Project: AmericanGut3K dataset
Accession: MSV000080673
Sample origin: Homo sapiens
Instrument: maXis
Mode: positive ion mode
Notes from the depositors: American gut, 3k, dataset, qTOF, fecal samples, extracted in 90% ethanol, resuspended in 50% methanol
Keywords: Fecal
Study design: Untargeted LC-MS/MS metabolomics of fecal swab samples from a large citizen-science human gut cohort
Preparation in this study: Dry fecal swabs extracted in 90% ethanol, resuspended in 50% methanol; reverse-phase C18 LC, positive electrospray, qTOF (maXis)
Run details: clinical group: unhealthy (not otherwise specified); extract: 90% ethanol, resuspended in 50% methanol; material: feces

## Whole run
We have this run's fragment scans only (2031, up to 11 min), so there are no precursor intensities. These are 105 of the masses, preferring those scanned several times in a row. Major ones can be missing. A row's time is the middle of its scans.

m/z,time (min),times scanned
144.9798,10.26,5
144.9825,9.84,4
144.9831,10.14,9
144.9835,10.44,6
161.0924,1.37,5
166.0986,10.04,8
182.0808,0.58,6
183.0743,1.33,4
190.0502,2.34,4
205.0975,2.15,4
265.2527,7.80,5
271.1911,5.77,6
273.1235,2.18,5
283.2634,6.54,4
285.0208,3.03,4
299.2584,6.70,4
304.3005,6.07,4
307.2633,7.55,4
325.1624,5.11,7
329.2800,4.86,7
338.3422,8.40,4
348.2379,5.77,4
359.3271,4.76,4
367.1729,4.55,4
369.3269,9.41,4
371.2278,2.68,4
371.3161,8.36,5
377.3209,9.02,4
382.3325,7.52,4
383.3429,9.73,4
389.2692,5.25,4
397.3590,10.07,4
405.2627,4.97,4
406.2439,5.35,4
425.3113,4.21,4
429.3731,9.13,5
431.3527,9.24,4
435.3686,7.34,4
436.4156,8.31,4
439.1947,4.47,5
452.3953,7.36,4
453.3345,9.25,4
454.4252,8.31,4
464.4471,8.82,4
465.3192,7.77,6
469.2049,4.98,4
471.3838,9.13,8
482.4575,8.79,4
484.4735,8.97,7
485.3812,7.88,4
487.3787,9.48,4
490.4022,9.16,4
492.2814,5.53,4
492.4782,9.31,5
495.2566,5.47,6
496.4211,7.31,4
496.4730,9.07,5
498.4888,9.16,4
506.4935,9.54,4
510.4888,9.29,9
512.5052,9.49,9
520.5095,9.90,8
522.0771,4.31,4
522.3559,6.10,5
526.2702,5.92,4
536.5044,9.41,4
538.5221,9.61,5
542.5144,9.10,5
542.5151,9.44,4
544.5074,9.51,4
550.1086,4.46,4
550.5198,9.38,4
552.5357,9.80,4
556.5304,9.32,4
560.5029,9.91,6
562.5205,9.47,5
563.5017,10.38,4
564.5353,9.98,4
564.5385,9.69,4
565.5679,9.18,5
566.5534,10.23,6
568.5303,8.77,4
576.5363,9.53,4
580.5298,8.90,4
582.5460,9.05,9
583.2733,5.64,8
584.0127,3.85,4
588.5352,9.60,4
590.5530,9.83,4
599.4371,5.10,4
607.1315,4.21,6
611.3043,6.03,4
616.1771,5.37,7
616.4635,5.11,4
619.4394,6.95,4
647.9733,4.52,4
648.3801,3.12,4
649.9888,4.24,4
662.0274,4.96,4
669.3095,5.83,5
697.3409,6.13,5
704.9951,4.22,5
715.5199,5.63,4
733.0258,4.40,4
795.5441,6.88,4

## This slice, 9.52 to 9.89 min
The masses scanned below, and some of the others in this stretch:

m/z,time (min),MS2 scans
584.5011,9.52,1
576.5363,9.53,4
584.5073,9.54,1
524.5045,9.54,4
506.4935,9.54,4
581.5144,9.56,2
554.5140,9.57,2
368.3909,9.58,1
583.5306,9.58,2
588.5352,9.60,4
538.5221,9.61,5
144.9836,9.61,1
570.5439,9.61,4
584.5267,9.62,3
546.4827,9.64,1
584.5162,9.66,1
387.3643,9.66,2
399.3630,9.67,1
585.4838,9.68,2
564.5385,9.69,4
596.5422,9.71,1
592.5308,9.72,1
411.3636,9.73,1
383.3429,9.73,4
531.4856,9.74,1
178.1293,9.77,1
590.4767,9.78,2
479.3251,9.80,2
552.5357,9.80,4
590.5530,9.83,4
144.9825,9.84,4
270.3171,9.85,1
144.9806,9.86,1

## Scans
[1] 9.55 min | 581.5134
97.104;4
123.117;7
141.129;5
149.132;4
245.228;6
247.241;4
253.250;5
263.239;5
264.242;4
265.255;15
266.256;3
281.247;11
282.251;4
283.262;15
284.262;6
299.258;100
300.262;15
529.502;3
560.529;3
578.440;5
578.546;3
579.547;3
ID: Ion formula probably C36H69O5+. This scan alone may not settle the call.
Peak formulas, by exact mass: m/z 123.117 C9H15+; m/z 245.228 C18H29+; m/z 281.247 C18H33O2+; m/z 299.258 C18H35O3+

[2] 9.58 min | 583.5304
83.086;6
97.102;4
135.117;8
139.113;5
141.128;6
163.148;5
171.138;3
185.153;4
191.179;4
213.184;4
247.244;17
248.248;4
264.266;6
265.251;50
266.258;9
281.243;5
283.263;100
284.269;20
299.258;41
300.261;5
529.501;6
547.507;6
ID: Ion C36H71O5+, likely [M+H]+ of C36H70O5; structure open. This scan alone may not settle the call.
Peak formulas, by exact mass: m/z 83.086 C6H11+; m/z 97.102 C7H13+; m/z 135.117 C10H15+; m/z 139.113 C9H15O+; m/z 141.128 C9H17O+; m/z 163.148 C12H19+; m/z 185.153 C11H21O2+; m/z 191.179 C14H23+; m/z 283.263 C18H35O2+; m/z 299.258 C18H35O3+; m/z 529.501 C36H65O2+ (3 H2O lost)
Candidates for C36H70O5 [M+H]+, with the chance of each: 12-(12-hydroxyoctadecanoyloxy)octadecanoic acid, CCCCCCC(O)CCCCCCCCCCC(=O)OC(CCCCCC)CCCCCCCCCCC(=O)O (0.18); 12-(7-hydroxyoctadecanoyloxy)octadecanoic acid, CCCCCCCCCCCC(O)CCCCCC(=O)OC(CCCCCC)CCCCCCCCCCC(=O)O (0.10); other (0.72)

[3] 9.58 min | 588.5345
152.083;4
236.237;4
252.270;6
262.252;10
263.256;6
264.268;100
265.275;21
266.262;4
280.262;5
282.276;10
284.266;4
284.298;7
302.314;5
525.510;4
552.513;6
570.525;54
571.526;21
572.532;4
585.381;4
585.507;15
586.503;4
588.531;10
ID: The ion is C38H70NO3+. This scan alone may not settle the call.

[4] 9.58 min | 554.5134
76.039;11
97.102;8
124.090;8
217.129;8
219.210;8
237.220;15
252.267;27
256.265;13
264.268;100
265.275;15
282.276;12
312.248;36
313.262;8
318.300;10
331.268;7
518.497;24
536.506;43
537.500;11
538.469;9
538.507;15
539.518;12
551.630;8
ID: The ion is C34H68NO4+.

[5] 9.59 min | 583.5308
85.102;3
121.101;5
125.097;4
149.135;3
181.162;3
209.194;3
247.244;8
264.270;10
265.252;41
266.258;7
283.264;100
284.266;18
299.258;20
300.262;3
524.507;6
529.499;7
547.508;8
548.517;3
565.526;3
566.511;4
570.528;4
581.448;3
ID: Ion C36H71O5+, likely [M+H]+ of C36H70O5; structure open. Likely class: Fatty Acyls.
Peak formulas, by exact mass: m/z 121.101 C9H13+; m/z 265.252 C18H33O+; m/z 283.264 C18H35O2+; m/z 299.258 C18H35O3+; m/z 529.499 C36H65O2+ (3 H2O lost); m/z 547.508 C36H67O3+ (2 H2O lost)
Candidates for C36H70O5 [M+H]+, with the chance of each: 12-(12-hydroxyoctadecanoyloxy)octadecanoic acid, CCCCCCC(O)CCCCCCCCCCC(=O)OC(CCCCCC)CCCCCCCCCCC(=O)O (0.13); 12-(7-hydroxyoctadecanoyloxy)octadecanoic acid, CCCCCCCCCCCC(O)CCCCCC(=O)OC(CCCCCC)CCCCCCCCCCC(=O)O (0.06); other (0.81)

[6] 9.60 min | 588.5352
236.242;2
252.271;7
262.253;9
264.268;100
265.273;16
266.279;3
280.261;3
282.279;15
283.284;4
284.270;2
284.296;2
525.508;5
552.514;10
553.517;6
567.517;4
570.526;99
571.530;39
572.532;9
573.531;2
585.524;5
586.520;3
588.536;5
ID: Ion C38H70NO3+, likely [M+H]+ of C38H69NO3; structure open. Likely class: Sphingolipids.
Peak formulas, by exact mass: m/z 262.253 C18H32N+; m/z 264.268 C18H34N+; m/z 282.279 C18H36NO+; m/z 552.514 C38H66NO+ (2 H2O lost); m/z 570.526 C38H68NO2+ (H2O lost); m/z 588.536 precursor

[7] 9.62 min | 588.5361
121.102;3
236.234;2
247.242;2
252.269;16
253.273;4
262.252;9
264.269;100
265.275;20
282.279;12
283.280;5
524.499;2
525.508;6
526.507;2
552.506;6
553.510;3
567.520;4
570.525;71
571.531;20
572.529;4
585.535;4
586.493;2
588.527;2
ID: Ion C38H70NO3+, likely [M+H]+ of C38H69NO3; structure open. Likely class: Sphingolipids.
Peak formulas, by exact mass: m/z 252.269 C17H34N+; m/z 264.269 C18H34N+; m/z 570.525 C38H68NO2+ (H2O lost)

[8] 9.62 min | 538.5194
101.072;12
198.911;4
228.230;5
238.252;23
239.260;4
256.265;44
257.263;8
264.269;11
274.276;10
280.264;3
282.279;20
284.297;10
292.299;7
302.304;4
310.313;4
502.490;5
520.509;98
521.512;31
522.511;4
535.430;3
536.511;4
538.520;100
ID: Ion C34H68NO3+, likely [M+H]+ of C34H67NO3; structure open. Likely class: Sphingolipids.
Peak formulas, by exact mass: m/z 238.252 C16H32N+; m/z 264.269 C18H34N+; m/z 520.509 C34H66NO2+ (H2O lost); m/z 538.520 precursor

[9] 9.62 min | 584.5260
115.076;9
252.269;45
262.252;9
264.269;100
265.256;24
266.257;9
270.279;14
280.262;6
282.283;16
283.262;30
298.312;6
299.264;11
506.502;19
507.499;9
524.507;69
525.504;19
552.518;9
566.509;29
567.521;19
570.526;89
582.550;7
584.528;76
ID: A weak lead: Cer 35:1;O4, C35H69NO5, [M+H]+.
Peak formulas, by exact mass: m/z 115.076 C6H11O2+; m/z 252.269 C17H34N+; m/z 264.269 C18H34N+; m/z 270.279 C17H36NO+; m/z 524.507 C33H66NO3+ (C2H4O2 lost); m/z 584.528 precursor

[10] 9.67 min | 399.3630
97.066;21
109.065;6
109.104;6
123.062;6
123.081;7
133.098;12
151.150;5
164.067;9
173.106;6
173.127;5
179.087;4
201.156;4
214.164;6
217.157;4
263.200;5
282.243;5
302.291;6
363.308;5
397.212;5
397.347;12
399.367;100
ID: Low-mass fragments fit 123.081 C8H11O+, 109.065 C7H9O+. Formula: undetermined. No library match.

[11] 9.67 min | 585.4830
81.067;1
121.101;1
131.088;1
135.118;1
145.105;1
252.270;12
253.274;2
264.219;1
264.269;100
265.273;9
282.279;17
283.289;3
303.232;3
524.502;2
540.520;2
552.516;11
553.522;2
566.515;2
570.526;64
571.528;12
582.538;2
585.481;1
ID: A weak lead: Cer 33:3;O5, C33H61NO6, [M+NH4]+.
Peak formulas, by exact mass: m/z 252.270 C17H34N+; m/z 264.269 C18H34N+; m/z 282.279 C18H36NO+; m/z 585.481 precursor

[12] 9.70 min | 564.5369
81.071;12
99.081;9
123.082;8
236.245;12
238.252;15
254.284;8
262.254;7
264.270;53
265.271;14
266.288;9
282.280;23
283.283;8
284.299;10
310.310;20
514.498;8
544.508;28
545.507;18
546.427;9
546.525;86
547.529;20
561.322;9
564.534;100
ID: [M+H]+ of Cer 18:1;O2/18:1, C36H69NO3 (rule-based lipid annotation).
Peak formulas, by exact mass: m/z 99.081 C6H11O+; m/z 238.252 C16H32N+; m/z 254.284 C17H36N+; m/z 262.254 C18H32N+; m/z 264.270 C18H34N+; m/z 282.280 C18H36NO+; m/z 310.310 C20H40NO+; m/z 514.498 C35H64NO+; m/z 546.525 C36H68NO2+ (H2O lost); m/z 564.534 precursor

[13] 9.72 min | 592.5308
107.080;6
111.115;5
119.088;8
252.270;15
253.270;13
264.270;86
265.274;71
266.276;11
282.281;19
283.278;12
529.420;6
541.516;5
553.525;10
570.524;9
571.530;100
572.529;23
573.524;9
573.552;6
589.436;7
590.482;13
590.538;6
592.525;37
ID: Ion formula probably C37H70NO4+.

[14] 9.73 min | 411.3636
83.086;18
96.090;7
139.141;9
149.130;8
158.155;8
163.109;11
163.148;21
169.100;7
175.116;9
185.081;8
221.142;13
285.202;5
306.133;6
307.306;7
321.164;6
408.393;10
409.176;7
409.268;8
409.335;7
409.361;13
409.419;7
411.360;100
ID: Low-mass fragments fit 163.148 C12H19+, 83.086 C6H11+. Formula: undetermined. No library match.

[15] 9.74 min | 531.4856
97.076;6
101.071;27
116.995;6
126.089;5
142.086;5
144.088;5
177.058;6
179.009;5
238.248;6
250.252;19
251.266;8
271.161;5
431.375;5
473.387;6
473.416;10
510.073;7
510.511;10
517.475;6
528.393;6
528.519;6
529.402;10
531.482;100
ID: Low-mass fragments fit 101.071 C4H9N2O+, 97.076 C5H9N2+. Formula: undetermined. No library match.

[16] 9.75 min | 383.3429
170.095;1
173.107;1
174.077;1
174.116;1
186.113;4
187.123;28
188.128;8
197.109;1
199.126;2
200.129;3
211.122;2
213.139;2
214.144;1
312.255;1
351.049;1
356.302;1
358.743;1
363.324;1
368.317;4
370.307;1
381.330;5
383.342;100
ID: Ion formula probably C26H43N2+. This scan alone may not settle the call.
Peak formulas, by exact mass: m/z 187.123 C12H15N2+; m/z 213.139 C14H17N2+; m/z 383.342 precursor

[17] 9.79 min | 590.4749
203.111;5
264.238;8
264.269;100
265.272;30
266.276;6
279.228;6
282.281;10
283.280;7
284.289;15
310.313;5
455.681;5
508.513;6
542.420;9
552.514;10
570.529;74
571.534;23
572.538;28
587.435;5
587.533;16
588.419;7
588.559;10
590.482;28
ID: Ion formula probably C34H65NNaO5+. Another ion of the same compound would help confirm this.

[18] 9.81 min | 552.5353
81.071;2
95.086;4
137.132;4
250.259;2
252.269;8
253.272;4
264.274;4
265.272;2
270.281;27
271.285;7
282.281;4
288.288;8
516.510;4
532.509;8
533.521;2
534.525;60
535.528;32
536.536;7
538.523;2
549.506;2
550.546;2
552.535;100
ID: Ion C35H70NO3+, likely [M+H]+ of C35H69NO3; structure open.

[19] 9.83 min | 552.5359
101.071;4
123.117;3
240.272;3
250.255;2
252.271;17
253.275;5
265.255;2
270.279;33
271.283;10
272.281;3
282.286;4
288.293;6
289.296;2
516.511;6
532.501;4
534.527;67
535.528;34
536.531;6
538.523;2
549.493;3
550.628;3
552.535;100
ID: Ion C35H70NO3+, likely [M+H]+ of C35H69NO3; structure open. Likely class: Sphingolipids.
Peak formulas, by exact mass: m/z 270.279 C17H36NO+; m/z 534.527 C35H68NO2+ (H2O lost); m/z 552.535 precursor

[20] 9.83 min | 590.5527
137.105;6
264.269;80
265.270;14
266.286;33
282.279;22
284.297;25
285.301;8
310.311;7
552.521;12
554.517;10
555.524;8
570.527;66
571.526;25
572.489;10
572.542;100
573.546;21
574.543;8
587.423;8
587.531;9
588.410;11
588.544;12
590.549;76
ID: Lipid: Cer 18:1;O2/20:2 (C38H71NO3, [M+H]+). Double-bond positions are not determined.
Peak formulas, by exact mass: m/z 264.269 C18H34N+; m/z 266.286 C18H36N+; m/z 282.279 C18H36NO+; m/z 310.311 C20H40NO+; m/z 572.542 C38H70NO2+ (H2O lost); m/z 590.549 precursor

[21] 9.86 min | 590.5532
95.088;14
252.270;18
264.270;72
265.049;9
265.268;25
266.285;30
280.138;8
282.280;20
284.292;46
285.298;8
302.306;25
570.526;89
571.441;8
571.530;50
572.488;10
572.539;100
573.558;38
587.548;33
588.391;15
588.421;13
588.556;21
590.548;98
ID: Cer 18:1;O2/20:2, C38H71NO3, [M+H]+; ceramide by its class-specific fragments.
Peak formulas, by exact mass: m/z 252.270 C17H34N+; m/z 264.270 C18H34N+; m/z 266.285 C18H36N+; m/z 282.280 C18H36NO+; m/z 302.306 C18H40NO2+; m/z 572.539 C38H70NO2+ (H2O lost); m/z 590.548 precursor

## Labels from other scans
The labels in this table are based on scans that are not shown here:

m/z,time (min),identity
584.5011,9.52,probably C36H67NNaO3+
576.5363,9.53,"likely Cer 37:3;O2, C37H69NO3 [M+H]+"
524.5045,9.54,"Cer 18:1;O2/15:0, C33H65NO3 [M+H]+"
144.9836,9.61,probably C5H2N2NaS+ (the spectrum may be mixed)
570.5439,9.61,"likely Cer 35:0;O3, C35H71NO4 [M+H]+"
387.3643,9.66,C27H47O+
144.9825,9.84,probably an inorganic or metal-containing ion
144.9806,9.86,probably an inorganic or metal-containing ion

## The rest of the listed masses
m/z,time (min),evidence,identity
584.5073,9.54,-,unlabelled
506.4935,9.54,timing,probably [M+H-H2O]+ of the molecule that gives 524.5045 (Cer 18:1;O2/15:0)
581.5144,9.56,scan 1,tentatively C36H69O5+
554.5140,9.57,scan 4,probably C34H68NO4+
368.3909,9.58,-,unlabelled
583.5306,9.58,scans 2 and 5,probably C36H70O5 [M+H]+
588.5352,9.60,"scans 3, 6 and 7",probably C38H69NO3 [M+H]+
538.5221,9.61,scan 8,probably C34H67NO3 [M+H]+
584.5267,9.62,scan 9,"tentatively Cer 35:1;O4, C35H69NO5 [M+H]+"
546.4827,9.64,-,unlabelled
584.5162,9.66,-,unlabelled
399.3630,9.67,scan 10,unlabelled
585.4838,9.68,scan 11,"tentatively Cer 33:3;O5, C33H61NO6 [M+NH4]+"
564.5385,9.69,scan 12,"Cer 18:1;O2/18:1, C36H69NO3 [M+H]+"
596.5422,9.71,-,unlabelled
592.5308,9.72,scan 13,tentatively C37H70NO4+
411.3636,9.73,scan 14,unlabelled
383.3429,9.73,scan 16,tentatively C26H43N2+
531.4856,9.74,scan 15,unlabelled
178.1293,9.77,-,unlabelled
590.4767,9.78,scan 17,tentatively C34H65NNaO5+
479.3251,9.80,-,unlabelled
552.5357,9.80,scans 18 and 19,probably C35H69NO3 [M+H]+
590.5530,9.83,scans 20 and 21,"Cer 18:1;O2/20:2, C38H71NO3 [M+H]+"
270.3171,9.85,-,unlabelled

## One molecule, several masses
- At 9.54 min, 2 masses probably come from one molecule, Cer 18:1;O2/15:0 (C33H65NO3): 524.5045 [M+H]+ and 506.4935 [M+H-H2O]+.